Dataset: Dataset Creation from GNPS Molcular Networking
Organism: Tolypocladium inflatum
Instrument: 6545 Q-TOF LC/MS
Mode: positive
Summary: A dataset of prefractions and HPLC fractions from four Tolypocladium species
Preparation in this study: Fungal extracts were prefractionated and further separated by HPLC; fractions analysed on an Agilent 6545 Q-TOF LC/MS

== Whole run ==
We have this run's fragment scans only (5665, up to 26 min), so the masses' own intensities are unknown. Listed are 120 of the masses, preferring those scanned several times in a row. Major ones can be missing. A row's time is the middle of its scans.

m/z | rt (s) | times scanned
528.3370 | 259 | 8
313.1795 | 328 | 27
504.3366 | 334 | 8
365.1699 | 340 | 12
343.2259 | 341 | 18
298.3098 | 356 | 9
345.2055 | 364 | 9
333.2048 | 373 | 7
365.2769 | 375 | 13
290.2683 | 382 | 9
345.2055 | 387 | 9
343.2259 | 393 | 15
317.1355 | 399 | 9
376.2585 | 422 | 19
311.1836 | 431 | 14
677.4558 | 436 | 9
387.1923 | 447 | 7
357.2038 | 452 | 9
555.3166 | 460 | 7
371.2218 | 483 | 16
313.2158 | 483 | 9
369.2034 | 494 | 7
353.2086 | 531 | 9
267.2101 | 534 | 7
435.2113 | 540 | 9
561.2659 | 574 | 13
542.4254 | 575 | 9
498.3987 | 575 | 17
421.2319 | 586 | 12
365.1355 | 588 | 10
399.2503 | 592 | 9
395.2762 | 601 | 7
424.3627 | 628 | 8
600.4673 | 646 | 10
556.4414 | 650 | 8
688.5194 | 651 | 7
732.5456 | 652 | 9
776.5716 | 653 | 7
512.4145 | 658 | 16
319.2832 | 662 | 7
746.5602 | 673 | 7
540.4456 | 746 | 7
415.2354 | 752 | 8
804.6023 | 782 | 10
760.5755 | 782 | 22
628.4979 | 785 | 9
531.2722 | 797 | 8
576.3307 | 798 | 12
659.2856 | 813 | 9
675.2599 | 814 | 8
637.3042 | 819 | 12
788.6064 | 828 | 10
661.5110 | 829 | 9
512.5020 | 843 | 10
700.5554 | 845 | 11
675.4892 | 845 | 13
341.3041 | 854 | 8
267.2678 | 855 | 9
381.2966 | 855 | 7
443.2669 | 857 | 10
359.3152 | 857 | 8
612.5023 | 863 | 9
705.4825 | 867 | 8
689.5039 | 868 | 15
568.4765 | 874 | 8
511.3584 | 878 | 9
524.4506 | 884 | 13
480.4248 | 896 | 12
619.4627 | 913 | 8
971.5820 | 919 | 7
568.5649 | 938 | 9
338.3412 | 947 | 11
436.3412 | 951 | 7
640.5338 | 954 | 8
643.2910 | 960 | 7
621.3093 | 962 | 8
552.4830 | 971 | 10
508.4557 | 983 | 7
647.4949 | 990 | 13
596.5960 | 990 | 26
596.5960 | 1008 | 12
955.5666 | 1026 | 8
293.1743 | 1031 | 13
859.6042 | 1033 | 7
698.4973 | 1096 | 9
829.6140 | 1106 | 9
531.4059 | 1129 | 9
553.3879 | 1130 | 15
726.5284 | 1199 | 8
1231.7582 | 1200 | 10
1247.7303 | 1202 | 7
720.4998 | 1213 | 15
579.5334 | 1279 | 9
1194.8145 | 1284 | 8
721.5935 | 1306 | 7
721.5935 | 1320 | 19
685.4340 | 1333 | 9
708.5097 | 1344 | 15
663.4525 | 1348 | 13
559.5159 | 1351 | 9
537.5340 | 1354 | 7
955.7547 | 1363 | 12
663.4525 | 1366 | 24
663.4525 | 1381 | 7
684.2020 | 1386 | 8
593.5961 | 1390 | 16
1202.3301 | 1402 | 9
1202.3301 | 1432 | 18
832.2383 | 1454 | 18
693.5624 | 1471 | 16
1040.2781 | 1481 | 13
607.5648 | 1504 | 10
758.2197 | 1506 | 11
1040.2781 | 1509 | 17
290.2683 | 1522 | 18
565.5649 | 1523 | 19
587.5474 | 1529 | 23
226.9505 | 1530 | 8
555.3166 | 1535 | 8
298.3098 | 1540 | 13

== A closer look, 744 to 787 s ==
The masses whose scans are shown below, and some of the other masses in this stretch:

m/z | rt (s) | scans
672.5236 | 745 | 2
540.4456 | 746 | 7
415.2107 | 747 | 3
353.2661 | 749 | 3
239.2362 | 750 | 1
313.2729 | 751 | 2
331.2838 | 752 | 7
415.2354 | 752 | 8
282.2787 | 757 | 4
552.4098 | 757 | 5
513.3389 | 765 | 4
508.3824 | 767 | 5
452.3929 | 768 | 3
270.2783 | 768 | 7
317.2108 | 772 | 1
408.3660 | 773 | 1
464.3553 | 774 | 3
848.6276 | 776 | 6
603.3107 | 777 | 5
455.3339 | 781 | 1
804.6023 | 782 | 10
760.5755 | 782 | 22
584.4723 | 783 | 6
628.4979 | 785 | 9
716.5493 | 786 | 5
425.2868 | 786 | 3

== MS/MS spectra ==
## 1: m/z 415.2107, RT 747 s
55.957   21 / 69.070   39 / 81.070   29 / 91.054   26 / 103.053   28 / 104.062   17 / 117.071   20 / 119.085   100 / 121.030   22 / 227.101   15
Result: Composition C24H31O6+; not identified further. Estimated probability 0.97.
Assigned peaks:
  69.070 C5H9+
  81.070 C6H9+
  91.054 C7H7+
  103.053 C8H7+
  104.062 C8H8+•
  119.085 C9H11+

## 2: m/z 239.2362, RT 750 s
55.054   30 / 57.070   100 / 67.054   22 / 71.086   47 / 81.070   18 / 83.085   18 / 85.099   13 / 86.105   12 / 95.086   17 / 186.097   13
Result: Composition C16H31O+; not identified further. Estimated probability 1.00. Likely class: Fatty Acyls.
Assigned peaks:
  55.054 C4H7+ (loss of C12H24O)
  57.070 C4H9+ (loss of C12H22O)
  67.054 C5H7+ (loss of C11H24O)
  71.086 C5H11+ (loss of C11H20O)
  81.070 C6H9+ (loss of C10H22O)
  83.085 C6H11+ (loss of C10H20O)
  95.086 C7H11+ (loss of C9H20O)

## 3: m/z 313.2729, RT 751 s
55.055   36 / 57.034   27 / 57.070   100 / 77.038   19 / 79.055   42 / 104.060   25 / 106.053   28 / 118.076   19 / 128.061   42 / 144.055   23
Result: Composition C19H37O3+; not identified further. Estimated probability 0.91.
Assigned peaks:
  55.055 C4H7+
  57.034 C3H5O+
  57.070 C4H9+
  77.038 C6H5+
  79.055 C6H7+

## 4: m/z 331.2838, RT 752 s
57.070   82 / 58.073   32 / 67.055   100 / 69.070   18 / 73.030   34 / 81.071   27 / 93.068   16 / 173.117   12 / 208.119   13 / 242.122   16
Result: Composition C19H39O4+; not identified further. Estimated probability 0.94.
Assigned peaks:
  57.070 C4H9+
  67.055 C5H7+
  69.070 C5H9+
  81.071 C6H9+
  173.117 C9H17O3+ (loss of C10H22O)

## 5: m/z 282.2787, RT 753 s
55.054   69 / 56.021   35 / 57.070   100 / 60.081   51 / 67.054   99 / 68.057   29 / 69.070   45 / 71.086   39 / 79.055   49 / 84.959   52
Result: Composition C18H36NO+; not identified further. Estimated probability 0.99.
Assigned peaks:
  55.054 C4H7+
  57.070 C4H9+
  60.081 C3H10N+
  67.054 C5H7+
  69.070 C5H9+
  71.086 C5H11+
  79.055 C6H7+

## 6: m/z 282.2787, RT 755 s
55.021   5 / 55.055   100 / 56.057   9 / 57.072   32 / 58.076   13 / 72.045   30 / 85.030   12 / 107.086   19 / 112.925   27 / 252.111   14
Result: Composition C18H36NO+; not identified further. Estimated probability 0.98.
Assigned peaks:
  55.055 C4H7+
  72.045 C3H6NO+

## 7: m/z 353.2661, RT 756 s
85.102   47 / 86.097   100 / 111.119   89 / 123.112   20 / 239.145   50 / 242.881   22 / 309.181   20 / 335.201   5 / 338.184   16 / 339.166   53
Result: By mass alone: 86.097 C5H12N+, 85.102 C6H13+.

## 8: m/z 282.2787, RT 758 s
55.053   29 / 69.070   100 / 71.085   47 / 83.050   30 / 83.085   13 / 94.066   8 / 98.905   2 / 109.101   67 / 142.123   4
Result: Composition C18H36NO+; not identified further. Estimated probability 1.00. Likely class: Fatty Acyls.
Assigned peaks:
  55.053 C4H7+
  69.070 C5H9+
  71.085 C5H11+
  83.085 C6H11+ (loss of C12H25NO)
  94.066 C6H8N+
  109.101 C8H13+ (loss of C10H23NO)
  142.123 C8H16NO+ (loss of C10H20)

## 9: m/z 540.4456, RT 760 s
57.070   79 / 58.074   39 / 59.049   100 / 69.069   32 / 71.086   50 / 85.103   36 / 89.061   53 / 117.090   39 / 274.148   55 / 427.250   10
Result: C28H62NO8+; most likely C28H58O8 as [M+NH4]+. No structure assigned. Estimated probability 0.94. Likely class: Organooxygen compounds.
Assigned peaks:
  57.070 C4H9+
  59.049 C3H7O+
  69.069 C5H9+
  71.086 C5H11+
  117.090 C6H13O2+
Ranked candidates for C28H58O8 [M+NH4]+:
  CCCCCCCCCCCCCCOCCOCCOCCOCCOCCOCCOCCO (13%)
  CCCCCCCCCCOCC(C)OCC(C)OCC(C)OCC(C)OCCOCCOCCO (in silico) (10%)
  CCCCCCCCCCCCOCC(C)OCC(C)OCCOCCOCCOCCOCCO (7%)
  not listed (70%)

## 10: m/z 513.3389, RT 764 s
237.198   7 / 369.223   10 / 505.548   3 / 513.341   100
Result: Tentative composition C26H50NaO8+. Estimated probability 0.72.
Assigned peaks:
  369.223 C18H34NaO6+ (loss of C8H16O2)
  513.341 C26H50NaO8+ precursor
Ranked candidates for C26H50O8 [M+Na]+:
  bis[2-(2-butoxyethoxy)ethyl] decanedioate, CCCCOCCOCCOC(=O)CCCCCCCCC(=O)OCCOCCOCCCC (18%)
  bis[1-(2-butoxyethoxy)ethyl] decanedioate, CCCCOCCOC(C)OC(=O)CCCCCCCCC(=O)OC(C)OCCOCCCC (3%)
  not listed (79%)

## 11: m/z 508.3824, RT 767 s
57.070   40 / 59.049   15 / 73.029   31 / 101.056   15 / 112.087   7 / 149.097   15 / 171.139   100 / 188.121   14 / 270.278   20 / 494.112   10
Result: C26H54NO8+; most likely C26H50O8 as [M+NH4]+. No structure assigned. Estimated probability 0.92.
Assigned peaks:
  57.070 C4H9+
  59.049 C3H7O+
  73.029 C3H5O2+
  149.097 C10H13O+
  171.139 C10H19O2+
  270.278 C17H36NO+
Ranked candidates for C26H50O8 [M+NH4]+:
  CCCCC(CC)C(=O)OCCOCCOCCOCCOCCOC(=O)C(CC)CCCC (46%)
  CCCCCCCC(=O)OCCOCCOCCOCCOCCOC(=O)C(CC)CCCC (3%)
  not listed (51%)

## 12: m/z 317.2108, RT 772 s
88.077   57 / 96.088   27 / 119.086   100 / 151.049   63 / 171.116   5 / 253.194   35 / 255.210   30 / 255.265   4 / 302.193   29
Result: Tentative composition C20H29O3+. Some main peaks are unassigned, so the spectrum may be mixed.

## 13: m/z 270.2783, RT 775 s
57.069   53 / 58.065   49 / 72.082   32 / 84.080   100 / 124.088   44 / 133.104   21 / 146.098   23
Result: Composition C17H36NO+; not identified further. Estimated probability 1.00.
Assigned peaks:
  57.069 C4H9+
  58.065 C3H8N+
  84.080 C5H10N+ (loss of C12H26O)

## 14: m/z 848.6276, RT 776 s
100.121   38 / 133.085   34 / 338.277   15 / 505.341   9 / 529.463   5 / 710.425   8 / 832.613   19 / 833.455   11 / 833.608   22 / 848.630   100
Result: Tentative composition C42H90NO15+. This scan alone may not settle the call.

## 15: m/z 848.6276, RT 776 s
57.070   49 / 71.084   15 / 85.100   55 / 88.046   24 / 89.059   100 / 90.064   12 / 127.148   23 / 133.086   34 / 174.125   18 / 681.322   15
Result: C42H90NO15+; most likely C42H86O15 as [M+NH4]+. No structure assigned. Estimated probability 0.90. Likely class: Organooxygen compounds.
Assigned peaks:
  57.070 C4H9+
  85.100 C6H13+
  89.059 C4H9O2+
  127.148 C9H19+
  133.086 C6H13O3+

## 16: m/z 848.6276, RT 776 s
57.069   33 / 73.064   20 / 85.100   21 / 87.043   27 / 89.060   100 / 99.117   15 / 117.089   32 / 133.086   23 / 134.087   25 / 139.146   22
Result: C42H90NO15+; most likely C42H86O15 as [M+NH4]+. No structure assigned. Estimated probability 0.92. Likely class: Organooxygen compounds.
Assigned peaks:
  57.069 C4H9+
  73.064 C4H9O+
  87.043 C4H7O2+
  89.060 C4H9O2+
  99.117 C7H15+
  133.086 C6H13O3+

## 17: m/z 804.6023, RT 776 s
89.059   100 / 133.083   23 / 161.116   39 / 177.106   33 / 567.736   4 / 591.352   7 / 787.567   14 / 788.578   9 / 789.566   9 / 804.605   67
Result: Tentative composition C40H86NO14+. This scan alone may not settle the call.

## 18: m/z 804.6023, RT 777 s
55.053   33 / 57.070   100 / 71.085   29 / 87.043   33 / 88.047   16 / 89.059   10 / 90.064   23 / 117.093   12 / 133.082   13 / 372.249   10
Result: C40H86NO14+; most likely C40H82O14 as [M+NH4]+. No structure assigned. This scan alone may not settle the call. Estimated probability 0.73.
Assigned peaks:
  55.053 C4H7+
  57.070 C4H9+
  71.085 C5H11+
  89.059 C4H9O2+
Ranked candidates for C40H82O14 [M+NH4]+:
  CCCCCCCCCCCCCCOCCOCCOCCOCCOCCOCCOCCOCCOCCOCCOCCOCCOCCO (33%)
  not listed (67%)

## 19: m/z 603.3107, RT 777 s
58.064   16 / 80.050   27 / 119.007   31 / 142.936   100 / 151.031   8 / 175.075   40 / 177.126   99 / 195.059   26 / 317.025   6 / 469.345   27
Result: By mass alone: 80.050 C5H6N+.

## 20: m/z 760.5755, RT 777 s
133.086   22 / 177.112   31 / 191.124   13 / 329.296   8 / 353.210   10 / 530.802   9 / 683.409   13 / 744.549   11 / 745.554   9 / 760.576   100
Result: Tentative composition C38H82NO13+. This scan alone may not settle the call. Estimated probability 0.83.
Assigned peaks:
  133.086 C6H13O3+
  177.112 C8H17O4+
  353.210 C23H29O3+
  744.549 C37H78NO13+ (loss of CH4)
  760.576 C38H82NO13+ precursor

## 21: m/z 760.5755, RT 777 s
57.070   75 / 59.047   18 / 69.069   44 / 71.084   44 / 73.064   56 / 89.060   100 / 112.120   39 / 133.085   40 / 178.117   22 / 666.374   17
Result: [M+NH4]+ of C38H78O13; a weak lead is CCCCCCCCCCCCCCOCCOCCOCCOCCOCCOCCOCCOCCOCCOCCOCCOCCO or something close to it. Estimated probability 0.52. Likely class: Organooxygen compounds.
Assigned peaks:
  57.070 C4H9+
  69.069 C5H9+
  73.064 C4H9O+
  89.060 C4H9O2+
  133.085 C6H13O3+
Ranked candidates for C38H78O13 [M+NH4]+:
  CCCCCCCCCCCCCCOCCOCCOCCOCCOCCOCCOCCOCCOCCOCCOCCOCCO (35%)
  CCCCCCCCCCCCOCCOCCOCCOCCOCCOCCOCCOCCOCCOCCOCCOCCOCC (4%)
  not listed (61%)

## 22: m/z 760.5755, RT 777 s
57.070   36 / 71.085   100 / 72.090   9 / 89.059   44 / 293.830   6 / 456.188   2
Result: C38H82NO13+; most likely C38H78O13 as [M+NH4]+. No structure assigned. This scan alone may not settle the call. Estimated probability 0.88.
Assigned peaks:
  57.070 C4H9+
  71.085 C5H11+
  89.059 C4H9O2+
Ranked candidates for C38H78O13 [M+NH4]+:
  CCCCCCCCCCCCCCOCCOCCOCCOCCOCCOCCOCCOCCOCCOCCOCCOCCO (37%)
  CCCCCCCCCCCCCCCCOCCOCCOCCOCCOCC(O)COCC(O)COCCOCCOCCOCCO (6%)
  CCCCCCCCOCCOCCOCCOCCOCCOCCOCCOCCOCCOCCOCCOCCOCCCCCC (3%)
  CCCCCCCOCCOCCOCCOCCOCCOCCOCCOCCOCCOCCOCCOCCOCCCCCCC (3%)
  CCCCCCCCCCOCCOCCOCCOCCOCCOCCOCCOCCOCCOCCOCCOCCOCCCC (3%)
  not listed (48%)

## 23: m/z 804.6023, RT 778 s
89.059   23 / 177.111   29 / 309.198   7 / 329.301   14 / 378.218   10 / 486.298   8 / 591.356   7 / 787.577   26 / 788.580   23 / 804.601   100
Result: Tentative composition C40H86NO14+. This scan alone may not settle the call.

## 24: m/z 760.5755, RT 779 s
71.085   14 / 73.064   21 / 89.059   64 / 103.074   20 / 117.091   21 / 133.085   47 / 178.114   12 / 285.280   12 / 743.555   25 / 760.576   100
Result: C38H82NO13+; most likely C38H78O13 as [M+NH4]+. No structure assigned. Estimated probability 0.96.
Assigned peaks:
  71.085 C5H11+
  73.064 C4H9O+
  89.059 C4H9O2+
  117.091 C6H13O2+
  133.085 C6H13O3+
  285.280 C18H37O2+
  760.576 C38H82NO13+ precursor
Ranked candidates for C38H78O13 [M+NH4]+:
  CCCCCCCCCCCCCCOCCOCCOCCOCCOCCOCCOCCOCCOCCOCCOCCOCCO (46%)
  CCCCCCCCCCCCCCCCOCCOCCOCCOCCOCC(O)COCC(O)COCCOCCOCCOCCO (7%)
  CCCCCCCCOCCOCCOCCOCCOCCOCCOCCOCCOCCOCCOCCOCCOCCCCCC (4%)
  CCCCCCCOCCOCCOCCOCCOCCOCCOCCOCCOCCOCCOCCOCCOCCCCCCC (4%)
  CCCCCCCCCCOCCOCCOCCOCCOCCOCCOCCOCCOCCOCCOCCOCCOCCCC (3%)
  not listed (36%)

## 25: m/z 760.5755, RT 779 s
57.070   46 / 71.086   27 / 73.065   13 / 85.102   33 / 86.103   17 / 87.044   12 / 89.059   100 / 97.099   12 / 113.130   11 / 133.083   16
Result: C38H82NO13+; most likely C38H78O13 as [M+NH4]+. No structure assigned. Estimated probability 0.75.
Assigned peaks:
  57.070 C4H9+
  71.086 C5H11+
  73.065 C4H9O+
  85.102 C6H13+
  87.044 C4H7O2+
  89.059 C4H9O2+

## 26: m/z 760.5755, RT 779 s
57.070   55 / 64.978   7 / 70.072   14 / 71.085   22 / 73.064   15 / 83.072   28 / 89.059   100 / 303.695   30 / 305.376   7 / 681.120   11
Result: Composition C38H82NO13+; not identified further. Estimated probability 0.95. Likely class: Organooxygen compounds.
Assigned peaks:
  57.070 C4H9+
  71.085 C5H11+
  73.064 C4H9O+
  89.059 C4H9O2+

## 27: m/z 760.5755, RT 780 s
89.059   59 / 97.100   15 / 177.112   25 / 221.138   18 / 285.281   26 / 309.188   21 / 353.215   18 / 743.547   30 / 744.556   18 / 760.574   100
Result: C38H82NO13+; most likely C38H78O13 as [M+NH4]+. No structure assigned. Estimated probability 0.89. Likely class: Organooxygen compounds. This scan alone may not settle the call.
Assigned peaks:
  89.059 C4H9O2+
  177.112 C8H17O4+
  221.138 C10H21O5+
  353.215 C16H33O8+
  743.547 C38H79O13+ (loss of NH3)
  760.574 C38H82NO13+ precursor
Ranked candidates for C38H78O13 [M+NH4]+:
  CCCCCCCCCCCCCCOCCOCCOCCOCCOCCOCCOCCOCCOCCOCCOCCOCCO (38%)
  CCCCCCCCCCCCOCCOCCOCCOCCOCCOCCOCCOCCOCCOCCOCCOCCOCC (3%)
  not listed (59%)

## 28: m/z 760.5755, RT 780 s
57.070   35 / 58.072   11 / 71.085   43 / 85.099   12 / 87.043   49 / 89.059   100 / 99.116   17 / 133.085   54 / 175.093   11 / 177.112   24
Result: C38H82NO13+; most likely C38H78O13 as [M+NH4]+. No structure assigned. Estimated probability 0.77.
Assigned peaks:
  57.070 C4H9+
  71.085 C5H11+
  87.043 C4H7O2+
  89.059 C4H9O2+
  99.116 C7H15+
  133.085 C6H13O3+
  177.112 C8H17O4+

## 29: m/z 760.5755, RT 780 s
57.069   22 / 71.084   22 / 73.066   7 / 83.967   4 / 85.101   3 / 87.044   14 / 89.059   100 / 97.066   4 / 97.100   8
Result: Composition C38H82NO13+; not identified further. This scan alone may not settle the call.

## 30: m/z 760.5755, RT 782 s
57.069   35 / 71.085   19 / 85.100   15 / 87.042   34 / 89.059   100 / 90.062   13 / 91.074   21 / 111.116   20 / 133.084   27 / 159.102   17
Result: C38H82NO13+; most likely C38H78O13 as [M+NH4]+. No structure assigned. Estimated probability 0.75.
Assigned peaks:
  57.069 C4H9+
  71.085 C5H11+
  85.100 C6H13+
  89.059 C4H9O2+
  111.116 C8H15+
  159.102 C8H15O3+

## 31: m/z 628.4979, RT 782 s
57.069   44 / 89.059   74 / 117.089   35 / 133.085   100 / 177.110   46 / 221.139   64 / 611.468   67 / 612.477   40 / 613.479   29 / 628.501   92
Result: Tentative composition C32H70NO10+. This scan alone may not settle the call. Estimated probability 0.73.
Assigned peaks:
  57.069 C4H9+
  89.059 C4H9O2+
  133.085 C6H13O3+
  221.139 C10H21O5+
  628.501 C32H70NO10+ precursor
Ranked candidates for C32H66O10 [M+NH4]+:
  CCCCCCCCCCCCCCOCCOCCOCCOCCOCCOCCOCCOCCOCCO (27%)
  CCCCCCCCCCCCOCCCCOCCOCCOCCOCCOCCOCCOCCOCCO (4%)
  not listed (69%)

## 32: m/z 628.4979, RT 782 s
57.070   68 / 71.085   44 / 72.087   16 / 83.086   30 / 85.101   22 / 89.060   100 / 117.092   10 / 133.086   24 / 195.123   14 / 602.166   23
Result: Composition C32H70NO10+; not identified further. Estimated probability 0.99. Likely class: Organooxygen compounds.
Assigned peaks:
  57.070 C4H9+
  71.085 C5H11+
  83.086 C6H11+
  85.101 C6H13+
  89.060 C4H9O2+
  133.086 C6H13O3+
  195.123 C8H19O5+

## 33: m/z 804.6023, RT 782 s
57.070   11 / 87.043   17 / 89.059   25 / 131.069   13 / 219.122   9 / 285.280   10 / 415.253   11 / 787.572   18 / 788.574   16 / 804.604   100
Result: Tentative composition C40H86NO14+. This scan alone may not settle the call. Estimated probability 0.72.
Assigned peaks:
  57.070 C4H9+
  87.043 C4H7O2+
  219.122 C10H19O5+
  285.280 C18H37O2+
  415.253 C18H39O10+
  787.572 C40H83O14+ (loss of NH3)
  788.574 C39H82NO14+ (loss of CH4)
  804.604 C40H86NO14+ precursor

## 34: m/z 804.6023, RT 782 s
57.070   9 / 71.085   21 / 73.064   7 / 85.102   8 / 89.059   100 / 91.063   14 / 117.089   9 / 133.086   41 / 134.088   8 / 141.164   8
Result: C40H86NO14+; most likely C40H82O14 as [M+NH4]+. No structure assigned. Estimated probability 0.92. Likely class: Organooxygen compounds.
Assigned peaks:
  57.070 C4H9+
  71.085 C5H11+
  73.064 C4H9O+
  85.102 C6H13+
  89.059 C4H9O2+
  133.086 C6H13O3+
  141.164 C10H21+

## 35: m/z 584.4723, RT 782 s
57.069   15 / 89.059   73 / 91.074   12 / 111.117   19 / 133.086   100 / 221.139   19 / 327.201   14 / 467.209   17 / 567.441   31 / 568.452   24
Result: C30H66NO9+; most likely C30H62O9 as [M+NH4]+. No structure assigned. Estimated probability 0.74.
Assigned peaks:
  57.069 C4H9+
  89.059 C4H9O2+
  111.117 C8H15+
  133.086 C6H13O3+
  221.139 C10H21O5+
  327.201 C14H31O8+
Ranked candidates for C30H62O9 [M+NH4]+:
  CCCCCCCCCCCCCCOCCOCCOCCOCCOCCOCCOCCOCCO (38%)
  CCCCCCCCOCCOCCOCCOCCOCCOCCOCCOCCOCCCCCC (4%)
  not listed (58%)

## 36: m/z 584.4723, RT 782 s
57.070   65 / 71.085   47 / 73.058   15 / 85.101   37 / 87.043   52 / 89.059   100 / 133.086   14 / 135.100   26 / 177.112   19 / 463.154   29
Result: [M+NH4]+ of C30H62O9; a weak lead is CCCCCCCCCCCCCCOCCOCCOCCOCCOCCOCCOCCOCCO or something close to it. Estimated probability 0.57. Likely class: Organooxygen compounds.
Assigned peaks:
  57.070 C4H9+
  71.085 C5H11+
  85.101 C6H13+
  87.043 C4H7O2+
  89.059 C4H9O2+
  133.086 C6H13O3+
  135.100 C6H15O3+
  177.112 C8H17O4+

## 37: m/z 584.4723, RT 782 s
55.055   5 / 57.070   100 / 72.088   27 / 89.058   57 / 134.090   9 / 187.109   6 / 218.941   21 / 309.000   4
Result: Tentative composition C30H66NO9+. Some main peaks are unassigned, so the spectrum may be mixed.

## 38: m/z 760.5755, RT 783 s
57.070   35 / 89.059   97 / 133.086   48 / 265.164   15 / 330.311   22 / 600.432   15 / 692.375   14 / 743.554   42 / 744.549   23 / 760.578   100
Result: Tentative composition C38H82NO13+. Estimated probability 0.74.
Assigned peaks:
  57.070 C4H9+
  89.059 C4H9O2+
  133.086 C6H13O3+
  265.164 C12H25O6+
  600.432 C29H62NO11+ (loss of C9H20O2)
  743.554 C38H79O13+ (loss of NH3)
  744.549 C37H78NO13+ (loss of CH4)
  760.578 C38H82NO13+ precursor

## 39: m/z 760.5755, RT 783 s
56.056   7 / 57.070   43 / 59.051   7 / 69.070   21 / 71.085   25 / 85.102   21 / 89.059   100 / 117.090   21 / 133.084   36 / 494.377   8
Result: C38H82NO13+; most likely C38H78O13 as [M+NH4]+. No structure assigned. Estimated probability 0.76.
Assigned peaks:
  57.070 C4H9+
  69.070 C5H9+
  71.085 C5H11+
  85.102 C6H13+
  89.059 C4H9O2+
  117.090 C6H13O2+

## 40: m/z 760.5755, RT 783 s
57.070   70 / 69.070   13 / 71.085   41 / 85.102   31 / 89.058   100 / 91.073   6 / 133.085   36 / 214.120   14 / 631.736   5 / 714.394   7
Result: Composition C38H82NO13+; not identified further. Estimated probability 0.95. Likely class: Organooxygen compounds.
Assigned peaks:
  57.070 C4H9+
  69.070 C5H9+
  71.085 C5H11+
  85.102 C6H13+
  133.085 C6H13O3+

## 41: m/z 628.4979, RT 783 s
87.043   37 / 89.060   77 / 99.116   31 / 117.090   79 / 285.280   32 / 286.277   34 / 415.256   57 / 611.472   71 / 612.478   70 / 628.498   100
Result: C32H70NO10+; most likely C32H66O10 as [M+NH4]+. No structure assigned. Estimated probability 0.90. Likely class: Organooxygen compounds.
Assigned peaks:
  87.043 C4H7O2+
  89.060 C4H9O2+
  99.116 C7H15+
  117.090 C6H13O2+
  285.280 C18H37O2+
  611.472 C32H67O10+ (loss of NH3)
  628.498 C32H70NO10+ precursor

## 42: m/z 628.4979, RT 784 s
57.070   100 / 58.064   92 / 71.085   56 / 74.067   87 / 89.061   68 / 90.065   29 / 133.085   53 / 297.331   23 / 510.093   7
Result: Tentative composition C32H70NO10+. Estimated probability 0.75.
Assigned peaks:
  57.070 C4H9+
  71.085 C5H11+
  133.085 C6H13O3+

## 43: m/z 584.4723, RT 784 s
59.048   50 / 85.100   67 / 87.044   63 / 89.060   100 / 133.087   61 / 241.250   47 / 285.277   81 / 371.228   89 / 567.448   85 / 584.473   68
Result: Composition C30H66NO9+; not identified further. Estimated probability 0.93. Likely class: Organooxygen compounds.
Assigned peaks:
  59.048 C3H7O+
  85.100 C6H13+
  87.044 C4H7O2+
  89.060 C4H9O2+
  285.277 C18H37O2+
  371.228 C16H35O9+
  567.448 C30H63O9+ (loss of NH3)
  584.473 C30H66NO9+ precursor

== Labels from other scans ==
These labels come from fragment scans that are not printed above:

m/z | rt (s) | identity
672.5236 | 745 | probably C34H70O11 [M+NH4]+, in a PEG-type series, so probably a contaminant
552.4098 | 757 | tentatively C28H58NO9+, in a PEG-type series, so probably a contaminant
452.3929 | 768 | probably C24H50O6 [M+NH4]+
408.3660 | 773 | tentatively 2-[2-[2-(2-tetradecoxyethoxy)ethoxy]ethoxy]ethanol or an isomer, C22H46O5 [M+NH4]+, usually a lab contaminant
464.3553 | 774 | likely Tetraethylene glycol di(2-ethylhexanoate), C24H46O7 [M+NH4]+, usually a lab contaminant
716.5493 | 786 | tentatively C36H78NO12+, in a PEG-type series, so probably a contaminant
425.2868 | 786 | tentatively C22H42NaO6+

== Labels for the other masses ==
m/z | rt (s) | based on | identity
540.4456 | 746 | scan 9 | probably C28H58O8 [M+NH4]+, in a PEG-type series, so probably a contaminant
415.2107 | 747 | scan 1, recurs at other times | C24H31O6+ (perhaps background, or a peak's tail)
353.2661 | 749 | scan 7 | unlabelled
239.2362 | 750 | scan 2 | C16H31O+
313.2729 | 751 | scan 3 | C19H37O3+
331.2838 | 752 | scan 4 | C19H39O4+
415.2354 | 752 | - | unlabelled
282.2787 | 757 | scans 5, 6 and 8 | C18H36NO+
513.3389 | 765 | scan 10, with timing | probably [M+Na]+ of the molecule that gives 508.3824 (C26H50O8), in a PEG-type series, so probably a contaminant
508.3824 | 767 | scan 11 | probably C26H50O8 [M+NH4]+, in a PEG-type series, so probably a contaminant
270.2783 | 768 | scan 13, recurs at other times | C17H36NO+ (perhaps background, or a peak's tail)
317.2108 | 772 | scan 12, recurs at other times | tentatively C20H29O3+ (the spectrum may be mixed) (perhaps background, or a peak's tail)
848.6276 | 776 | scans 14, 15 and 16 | probably C42H86O15 [M+NH4]+, in a PEG-type series, so probably a contaminant
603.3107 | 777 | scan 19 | unlabelled
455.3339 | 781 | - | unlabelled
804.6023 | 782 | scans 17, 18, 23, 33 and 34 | probably C40H82O14 [M+NH4]+, in a PEG-type series, so probably a contaminant
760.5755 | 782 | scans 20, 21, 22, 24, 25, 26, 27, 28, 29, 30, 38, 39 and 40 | tentatively CCCCCCCCCCCCCCOCCOCCOCCOCCOCCOCCOCCOCCOCCOCCOCCOCCO or an isomer, C38H78O13 [M+NH4]+, usually a lab contaminant
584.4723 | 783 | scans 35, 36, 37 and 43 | tentatively CCCCCCCCCCCCCCOCCOCCOCCOCCOCCOCCOCCOCCO or an isomer, C30H62O9 [M+NH4]+, usually a lab contaminant
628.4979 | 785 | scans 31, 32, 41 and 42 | probably C32H66O10 [M+NH4]+, in a PEG-type series, so probably a contaminant

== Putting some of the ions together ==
- At 767 s, 2 masses probably come from one molecule, C26H50O8, in a PEG-type series, so probably a contaminant: 508.3824 [M+NH4]+ and 513.3389 [M+Na]+.